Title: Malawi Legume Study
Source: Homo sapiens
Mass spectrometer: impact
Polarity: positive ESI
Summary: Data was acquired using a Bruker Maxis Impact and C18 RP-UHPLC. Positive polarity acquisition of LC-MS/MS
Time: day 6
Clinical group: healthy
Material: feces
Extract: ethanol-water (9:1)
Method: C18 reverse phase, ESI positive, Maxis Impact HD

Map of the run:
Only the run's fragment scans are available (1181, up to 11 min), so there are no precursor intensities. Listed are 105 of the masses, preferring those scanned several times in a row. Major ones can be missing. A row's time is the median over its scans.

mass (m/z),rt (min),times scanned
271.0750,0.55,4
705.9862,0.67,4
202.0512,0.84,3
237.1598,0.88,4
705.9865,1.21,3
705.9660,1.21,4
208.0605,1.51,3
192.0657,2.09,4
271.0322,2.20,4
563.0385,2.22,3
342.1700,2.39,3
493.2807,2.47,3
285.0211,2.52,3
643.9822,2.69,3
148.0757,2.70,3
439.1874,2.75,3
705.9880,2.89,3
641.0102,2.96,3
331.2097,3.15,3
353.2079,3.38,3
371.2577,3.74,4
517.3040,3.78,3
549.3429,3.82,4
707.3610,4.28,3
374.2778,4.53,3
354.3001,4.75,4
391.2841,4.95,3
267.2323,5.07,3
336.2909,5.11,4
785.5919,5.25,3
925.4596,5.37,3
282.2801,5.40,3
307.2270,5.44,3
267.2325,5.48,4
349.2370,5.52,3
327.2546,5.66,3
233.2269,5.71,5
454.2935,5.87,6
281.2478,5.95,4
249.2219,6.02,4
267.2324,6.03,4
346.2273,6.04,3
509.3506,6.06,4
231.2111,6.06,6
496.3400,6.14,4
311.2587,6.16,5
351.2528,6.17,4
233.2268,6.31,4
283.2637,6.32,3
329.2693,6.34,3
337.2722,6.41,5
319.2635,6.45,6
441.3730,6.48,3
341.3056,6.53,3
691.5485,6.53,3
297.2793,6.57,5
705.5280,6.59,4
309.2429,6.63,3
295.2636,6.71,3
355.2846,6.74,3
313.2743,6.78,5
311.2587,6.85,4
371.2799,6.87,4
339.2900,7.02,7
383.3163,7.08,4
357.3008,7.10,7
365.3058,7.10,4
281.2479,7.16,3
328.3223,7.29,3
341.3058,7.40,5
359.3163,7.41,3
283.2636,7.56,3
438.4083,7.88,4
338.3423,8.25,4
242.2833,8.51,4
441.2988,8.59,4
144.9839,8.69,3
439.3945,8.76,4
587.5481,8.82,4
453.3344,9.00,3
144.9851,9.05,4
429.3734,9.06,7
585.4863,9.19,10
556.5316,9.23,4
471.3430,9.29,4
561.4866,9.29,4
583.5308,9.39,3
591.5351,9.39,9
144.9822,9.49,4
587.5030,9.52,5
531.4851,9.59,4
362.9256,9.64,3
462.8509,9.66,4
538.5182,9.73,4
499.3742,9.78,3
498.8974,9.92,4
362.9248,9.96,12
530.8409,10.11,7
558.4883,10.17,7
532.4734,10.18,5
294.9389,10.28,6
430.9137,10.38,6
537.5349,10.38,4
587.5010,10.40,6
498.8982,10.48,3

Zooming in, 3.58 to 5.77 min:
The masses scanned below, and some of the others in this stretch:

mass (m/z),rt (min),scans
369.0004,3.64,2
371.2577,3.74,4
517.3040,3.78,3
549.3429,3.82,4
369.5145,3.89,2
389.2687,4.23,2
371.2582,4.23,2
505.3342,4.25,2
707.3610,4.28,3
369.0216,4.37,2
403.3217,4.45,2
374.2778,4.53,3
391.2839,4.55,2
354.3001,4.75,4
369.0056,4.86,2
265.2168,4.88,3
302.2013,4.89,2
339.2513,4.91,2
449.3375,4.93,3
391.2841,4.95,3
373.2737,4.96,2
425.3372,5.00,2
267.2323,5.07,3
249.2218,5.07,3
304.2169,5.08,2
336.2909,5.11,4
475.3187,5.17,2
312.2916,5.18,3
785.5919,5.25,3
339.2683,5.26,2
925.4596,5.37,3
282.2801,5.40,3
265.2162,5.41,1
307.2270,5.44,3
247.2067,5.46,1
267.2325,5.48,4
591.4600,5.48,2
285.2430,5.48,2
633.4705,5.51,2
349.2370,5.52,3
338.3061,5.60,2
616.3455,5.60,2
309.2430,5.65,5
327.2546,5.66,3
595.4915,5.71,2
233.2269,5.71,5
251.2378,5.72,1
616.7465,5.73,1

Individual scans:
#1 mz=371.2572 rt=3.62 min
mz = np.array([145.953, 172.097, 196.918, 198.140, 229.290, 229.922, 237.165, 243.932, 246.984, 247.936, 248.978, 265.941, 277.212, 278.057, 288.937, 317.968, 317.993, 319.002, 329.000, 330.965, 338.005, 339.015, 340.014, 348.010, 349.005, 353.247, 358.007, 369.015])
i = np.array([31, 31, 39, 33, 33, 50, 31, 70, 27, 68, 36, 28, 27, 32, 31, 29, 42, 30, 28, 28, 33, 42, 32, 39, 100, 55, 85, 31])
The ion is C24H35O3+. A better scan would help confirm this. Some main peaks are unassigned, so the spectrum may be mixed.

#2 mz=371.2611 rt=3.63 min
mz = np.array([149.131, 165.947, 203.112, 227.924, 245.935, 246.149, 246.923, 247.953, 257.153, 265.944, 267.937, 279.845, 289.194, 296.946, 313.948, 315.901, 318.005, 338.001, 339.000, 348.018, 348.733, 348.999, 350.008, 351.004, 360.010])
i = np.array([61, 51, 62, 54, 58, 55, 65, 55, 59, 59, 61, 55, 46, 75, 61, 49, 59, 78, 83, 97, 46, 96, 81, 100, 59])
The ion is C24H35O3+. A better scan would help confirm this. Some main peaks are unassigned, so the spectrum may be mixed.

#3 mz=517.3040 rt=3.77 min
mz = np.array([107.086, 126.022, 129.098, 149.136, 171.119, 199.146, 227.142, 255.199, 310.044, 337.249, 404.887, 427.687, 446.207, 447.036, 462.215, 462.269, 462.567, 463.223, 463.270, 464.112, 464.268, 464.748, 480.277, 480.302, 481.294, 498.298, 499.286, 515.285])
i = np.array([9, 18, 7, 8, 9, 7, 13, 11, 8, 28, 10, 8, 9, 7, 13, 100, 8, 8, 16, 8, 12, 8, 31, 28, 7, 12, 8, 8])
By mass alone: 107.086 C8H11+.

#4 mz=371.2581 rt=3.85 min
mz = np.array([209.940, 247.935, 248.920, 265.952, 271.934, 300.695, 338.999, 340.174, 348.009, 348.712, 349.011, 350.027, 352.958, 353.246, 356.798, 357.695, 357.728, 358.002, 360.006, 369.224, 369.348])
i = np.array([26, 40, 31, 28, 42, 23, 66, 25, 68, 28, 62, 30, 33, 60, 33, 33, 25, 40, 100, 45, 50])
Tentative composition C24H35O3+. A better scan would help confirm this. Some main peaks are unassigned, so the spectrum may be mixed.

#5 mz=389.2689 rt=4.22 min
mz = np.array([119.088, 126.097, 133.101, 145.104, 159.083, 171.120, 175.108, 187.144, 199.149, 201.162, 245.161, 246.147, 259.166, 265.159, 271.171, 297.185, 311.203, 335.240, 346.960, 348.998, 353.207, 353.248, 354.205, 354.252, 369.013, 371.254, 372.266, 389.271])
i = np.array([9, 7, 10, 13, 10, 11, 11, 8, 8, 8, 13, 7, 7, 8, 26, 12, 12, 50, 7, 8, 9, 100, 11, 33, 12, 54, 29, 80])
The ion is C24H37O4+. A better scan would help confirm this.

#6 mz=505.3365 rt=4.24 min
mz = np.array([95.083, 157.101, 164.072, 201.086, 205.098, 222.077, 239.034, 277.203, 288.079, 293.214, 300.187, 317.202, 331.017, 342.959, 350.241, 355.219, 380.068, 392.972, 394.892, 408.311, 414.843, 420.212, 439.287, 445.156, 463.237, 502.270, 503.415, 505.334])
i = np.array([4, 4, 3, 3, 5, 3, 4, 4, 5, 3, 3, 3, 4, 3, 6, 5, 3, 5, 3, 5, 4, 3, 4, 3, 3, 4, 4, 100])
The ion is C24H50NaO9+. Another ion of the same compound would help confirm this.

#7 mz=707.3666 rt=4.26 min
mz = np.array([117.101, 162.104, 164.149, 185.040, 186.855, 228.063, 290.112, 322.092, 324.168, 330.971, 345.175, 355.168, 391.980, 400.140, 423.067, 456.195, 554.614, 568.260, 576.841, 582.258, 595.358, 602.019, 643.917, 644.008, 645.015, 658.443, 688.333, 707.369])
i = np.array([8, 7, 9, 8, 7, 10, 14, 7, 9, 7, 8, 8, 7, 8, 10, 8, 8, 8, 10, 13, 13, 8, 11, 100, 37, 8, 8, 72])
By mass alone: 117.101 C5H13N2O+.

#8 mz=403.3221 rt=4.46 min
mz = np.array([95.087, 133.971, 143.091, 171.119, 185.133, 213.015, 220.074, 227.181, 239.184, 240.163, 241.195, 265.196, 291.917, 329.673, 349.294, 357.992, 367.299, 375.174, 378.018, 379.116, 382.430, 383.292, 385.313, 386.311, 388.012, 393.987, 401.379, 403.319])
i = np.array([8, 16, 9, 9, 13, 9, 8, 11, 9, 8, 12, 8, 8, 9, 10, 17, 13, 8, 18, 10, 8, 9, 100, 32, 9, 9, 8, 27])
Fragment formulas: 367.299 C26H39O+, 185.133 C14H17+. Tentative composition C26H43O3+.

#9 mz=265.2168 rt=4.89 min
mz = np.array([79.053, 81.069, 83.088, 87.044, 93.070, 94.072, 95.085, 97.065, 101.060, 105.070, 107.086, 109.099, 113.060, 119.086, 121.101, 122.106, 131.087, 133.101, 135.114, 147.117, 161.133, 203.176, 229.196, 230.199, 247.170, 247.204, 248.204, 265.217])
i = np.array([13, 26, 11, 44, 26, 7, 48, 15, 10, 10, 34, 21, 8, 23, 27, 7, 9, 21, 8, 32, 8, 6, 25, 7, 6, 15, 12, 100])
Fragments: 95.085 C7H11+, 87.044 C4H7O2+. The ion is C17H29O2+.

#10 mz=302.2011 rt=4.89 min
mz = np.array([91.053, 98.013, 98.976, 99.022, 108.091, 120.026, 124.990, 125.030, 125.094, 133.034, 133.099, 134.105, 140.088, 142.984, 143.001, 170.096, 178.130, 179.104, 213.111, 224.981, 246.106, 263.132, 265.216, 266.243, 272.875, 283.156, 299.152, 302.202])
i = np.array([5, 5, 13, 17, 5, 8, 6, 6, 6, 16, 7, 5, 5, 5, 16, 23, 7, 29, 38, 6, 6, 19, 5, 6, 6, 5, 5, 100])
Not annotated.

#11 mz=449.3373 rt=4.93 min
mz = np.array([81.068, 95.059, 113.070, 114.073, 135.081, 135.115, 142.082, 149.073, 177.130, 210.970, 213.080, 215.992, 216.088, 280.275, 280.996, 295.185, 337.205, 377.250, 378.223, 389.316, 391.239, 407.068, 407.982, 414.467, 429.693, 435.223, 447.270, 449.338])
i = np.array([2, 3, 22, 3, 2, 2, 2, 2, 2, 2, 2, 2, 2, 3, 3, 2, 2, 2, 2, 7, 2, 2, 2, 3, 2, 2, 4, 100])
Fragment formulas: 389.316 C24H41N2O2+, 135.081 C9H11O+, 113.070 C5H9N2O+, 95.059 C5H7N2+. Tentative composition C26H45N2O4+.

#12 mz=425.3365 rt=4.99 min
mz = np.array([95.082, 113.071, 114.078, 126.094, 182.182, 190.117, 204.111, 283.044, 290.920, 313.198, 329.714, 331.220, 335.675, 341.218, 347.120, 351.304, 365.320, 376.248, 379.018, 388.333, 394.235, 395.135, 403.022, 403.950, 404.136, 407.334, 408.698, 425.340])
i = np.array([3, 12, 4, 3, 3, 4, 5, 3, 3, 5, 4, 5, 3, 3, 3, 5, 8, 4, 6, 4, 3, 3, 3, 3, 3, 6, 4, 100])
By mass alone: 113.071 C5H9N2O+.

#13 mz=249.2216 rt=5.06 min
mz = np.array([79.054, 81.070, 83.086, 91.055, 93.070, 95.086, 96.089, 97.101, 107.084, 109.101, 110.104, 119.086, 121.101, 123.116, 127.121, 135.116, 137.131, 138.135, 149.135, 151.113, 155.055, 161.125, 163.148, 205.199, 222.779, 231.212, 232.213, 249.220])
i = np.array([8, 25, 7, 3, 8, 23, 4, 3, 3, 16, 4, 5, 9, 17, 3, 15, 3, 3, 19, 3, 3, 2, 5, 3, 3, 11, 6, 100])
Assigned ions: 95.086 C7H11+, 81.070 C6H9+. The ion is C17H29O+.

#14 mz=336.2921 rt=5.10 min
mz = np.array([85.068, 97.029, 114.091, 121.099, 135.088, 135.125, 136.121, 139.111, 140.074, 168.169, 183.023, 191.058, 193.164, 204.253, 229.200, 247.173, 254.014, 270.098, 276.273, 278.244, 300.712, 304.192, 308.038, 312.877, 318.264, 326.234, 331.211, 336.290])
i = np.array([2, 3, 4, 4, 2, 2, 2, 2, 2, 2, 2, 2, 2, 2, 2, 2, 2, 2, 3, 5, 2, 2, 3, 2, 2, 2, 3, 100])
The ion is C21H38NO2+. A better scan would help confirm this.

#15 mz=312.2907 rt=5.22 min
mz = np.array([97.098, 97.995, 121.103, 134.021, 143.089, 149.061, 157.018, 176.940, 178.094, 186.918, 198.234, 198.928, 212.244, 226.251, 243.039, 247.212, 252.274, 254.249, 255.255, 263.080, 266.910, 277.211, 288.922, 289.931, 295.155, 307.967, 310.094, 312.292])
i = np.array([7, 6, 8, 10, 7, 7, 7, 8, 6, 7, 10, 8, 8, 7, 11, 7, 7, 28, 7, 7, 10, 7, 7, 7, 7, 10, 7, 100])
Fragments: 254.249 C16H32NO+, 226.251 C15H32N+. Tentative composition C19H38NO2+.

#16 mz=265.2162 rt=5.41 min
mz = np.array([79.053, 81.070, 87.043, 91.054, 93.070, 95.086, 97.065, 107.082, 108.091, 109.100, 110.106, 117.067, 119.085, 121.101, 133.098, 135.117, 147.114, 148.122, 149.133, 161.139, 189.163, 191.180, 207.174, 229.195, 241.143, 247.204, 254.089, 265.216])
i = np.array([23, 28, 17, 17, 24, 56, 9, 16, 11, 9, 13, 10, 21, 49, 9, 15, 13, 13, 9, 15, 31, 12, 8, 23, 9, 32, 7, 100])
Peaks explained: 247.204 C17H27O+, 121.101 C9H13+, 95.086 C7H11+. The ion is C17H29O2+.

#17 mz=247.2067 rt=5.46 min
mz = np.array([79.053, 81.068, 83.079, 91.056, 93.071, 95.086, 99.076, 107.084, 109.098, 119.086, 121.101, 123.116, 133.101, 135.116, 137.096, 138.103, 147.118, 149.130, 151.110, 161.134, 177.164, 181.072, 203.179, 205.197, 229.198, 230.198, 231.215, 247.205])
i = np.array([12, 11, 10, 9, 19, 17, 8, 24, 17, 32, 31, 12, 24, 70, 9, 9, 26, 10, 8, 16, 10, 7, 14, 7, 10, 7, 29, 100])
Assigned product ions: 135.116 C10H15+, 133.101 C10H13+, 121.101 C9H13+, 119.086 C9H11+, 107.084 C8H11+, 95.086 C7H11+. The ion is C17H27O+.

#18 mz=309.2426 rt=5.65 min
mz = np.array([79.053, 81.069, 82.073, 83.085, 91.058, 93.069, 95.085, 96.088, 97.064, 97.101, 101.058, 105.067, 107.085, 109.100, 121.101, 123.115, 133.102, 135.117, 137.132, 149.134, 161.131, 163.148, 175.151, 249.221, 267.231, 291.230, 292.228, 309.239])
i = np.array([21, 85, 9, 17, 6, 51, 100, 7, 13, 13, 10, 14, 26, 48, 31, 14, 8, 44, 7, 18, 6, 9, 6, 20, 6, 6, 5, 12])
Fragments: 95.085 C7H11+, 93.069 C7H9+, 81.069 C6H9+. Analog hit: Avocadene 2-acetate | C=CCCCCCCCCCCCC(O)CC(CO)OC(C)=O | [M+H-H2O]+ | delta -2.0157 | -H2. (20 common, 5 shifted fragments) That gives C19H33O3+. Treat the relationship as a lead only.

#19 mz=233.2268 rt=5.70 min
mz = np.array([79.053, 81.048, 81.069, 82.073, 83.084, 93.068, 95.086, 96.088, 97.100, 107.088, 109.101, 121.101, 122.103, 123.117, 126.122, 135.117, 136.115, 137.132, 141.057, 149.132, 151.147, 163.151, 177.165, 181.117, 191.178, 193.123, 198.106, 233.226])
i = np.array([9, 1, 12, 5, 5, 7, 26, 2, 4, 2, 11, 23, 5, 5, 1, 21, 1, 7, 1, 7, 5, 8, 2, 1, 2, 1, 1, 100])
Assigned ions: 135.117 C10H15+, 121.101 C9H13+, 95.086 C7H11+, 81.069 C6H9+. The ion is C17H29+.
Chance of each structure for C17H30O [M+H-H2O]+: heptadeca-7,9,12-trien-6-ol, CCCCC=CCC=CC=CC(O)CCCCC: 0.07 | C=CCCCCCC(O)C=CC=CCCCCC (in silico): 0.04 | something else: 0.89

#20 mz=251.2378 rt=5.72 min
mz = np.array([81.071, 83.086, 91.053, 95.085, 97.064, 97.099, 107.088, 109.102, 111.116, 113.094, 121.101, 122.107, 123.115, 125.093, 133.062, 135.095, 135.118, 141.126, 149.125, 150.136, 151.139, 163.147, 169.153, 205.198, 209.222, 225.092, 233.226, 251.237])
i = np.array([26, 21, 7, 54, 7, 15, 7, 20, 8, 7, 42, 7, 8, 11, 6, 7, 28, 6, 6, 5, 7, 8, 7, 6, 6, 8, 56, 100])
Peaks explained: 233.226 C17H29+, 121.101 C9H13+, 95.085 C7H11+. The ion is C17H31O+.

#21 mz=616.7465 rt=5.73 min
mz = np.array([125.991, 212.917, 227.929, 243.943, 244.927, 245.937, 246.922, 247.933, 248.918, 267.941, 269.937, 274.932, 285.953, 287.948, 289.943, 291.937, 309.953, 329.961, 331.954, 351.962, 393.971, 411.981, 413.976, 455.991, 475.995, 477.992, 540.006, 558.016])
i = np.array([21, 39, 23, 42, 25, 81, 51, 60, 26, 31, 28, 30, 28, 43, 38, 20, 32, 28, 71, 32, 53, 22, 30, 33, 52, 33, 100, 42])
Reads as inorganic or metal-containing ion.

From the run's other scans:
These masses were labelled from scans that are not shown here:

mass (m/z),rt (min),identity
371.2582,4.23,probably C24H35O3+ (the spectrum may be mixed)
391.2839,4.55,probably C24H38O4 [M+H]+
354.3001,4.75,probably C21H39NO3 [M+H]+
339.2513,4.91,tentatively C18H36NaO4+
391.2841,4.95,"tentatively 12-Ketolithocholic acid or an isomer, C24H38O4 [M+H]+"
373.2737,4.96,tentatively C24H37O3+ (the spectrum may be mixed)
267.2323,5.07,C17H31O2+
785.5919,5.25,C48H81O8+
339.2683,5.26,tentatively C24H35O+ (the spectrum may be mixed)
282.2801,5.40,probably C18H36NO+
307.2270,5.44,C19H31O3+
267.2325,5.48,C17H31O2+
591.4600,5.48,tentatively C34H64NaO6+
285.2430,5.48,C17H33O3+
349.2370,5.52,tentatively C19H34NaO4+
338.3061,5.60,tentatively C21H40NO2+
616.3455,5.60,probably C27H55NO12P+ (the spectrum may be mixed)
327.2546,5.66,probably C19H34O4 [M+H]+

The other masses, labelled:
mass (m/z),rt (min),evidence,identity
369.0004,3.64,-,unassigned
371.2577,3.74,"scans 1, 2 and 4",probably C24H35O3+ (the spectrum may be mixed)
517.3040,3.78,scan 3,unassigned
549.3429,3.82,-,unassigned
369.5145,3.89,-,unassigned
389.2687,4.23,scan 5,probably C24H37O4+
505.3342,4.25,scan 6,probably C24H50NaO9+
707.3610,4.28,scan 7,unassigned
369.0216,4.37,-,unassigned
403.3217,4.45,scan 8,tentatively C26H43O3+
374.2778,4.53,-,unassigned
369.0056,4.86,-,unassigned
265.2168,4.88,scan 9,C17H29O2+
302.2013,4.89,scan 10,unassigned
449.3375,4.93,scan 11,tentatively C26H45N2O4+
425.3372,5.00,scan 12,unassigned
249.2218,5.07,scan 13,C17H29O+
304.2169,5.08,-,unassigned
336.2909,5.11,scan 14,probably C21H38NO2+
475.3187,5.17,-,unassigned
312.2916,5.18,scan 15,tentatively C19H38NO2+
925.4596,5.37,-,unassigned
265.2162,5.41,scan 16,C17H29O2+
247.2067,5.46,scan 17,C17H27O+
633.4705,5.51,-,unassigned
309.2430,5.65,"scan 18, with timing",probably [M+H-H2O]+ of the molecule that gives 327.2546 (C19H34O4)
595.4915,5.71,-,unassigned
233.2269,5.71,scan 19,C17H29+
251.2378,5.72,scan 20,C17H31O+
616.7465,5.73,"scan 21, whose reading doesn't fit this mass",unassigned

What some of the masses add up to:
- At 5.66 min, 2 masses probably come from one molecule, C19H34O4: 327.2546 [M+H]+ and 309.2430 [M+H-H2O]+.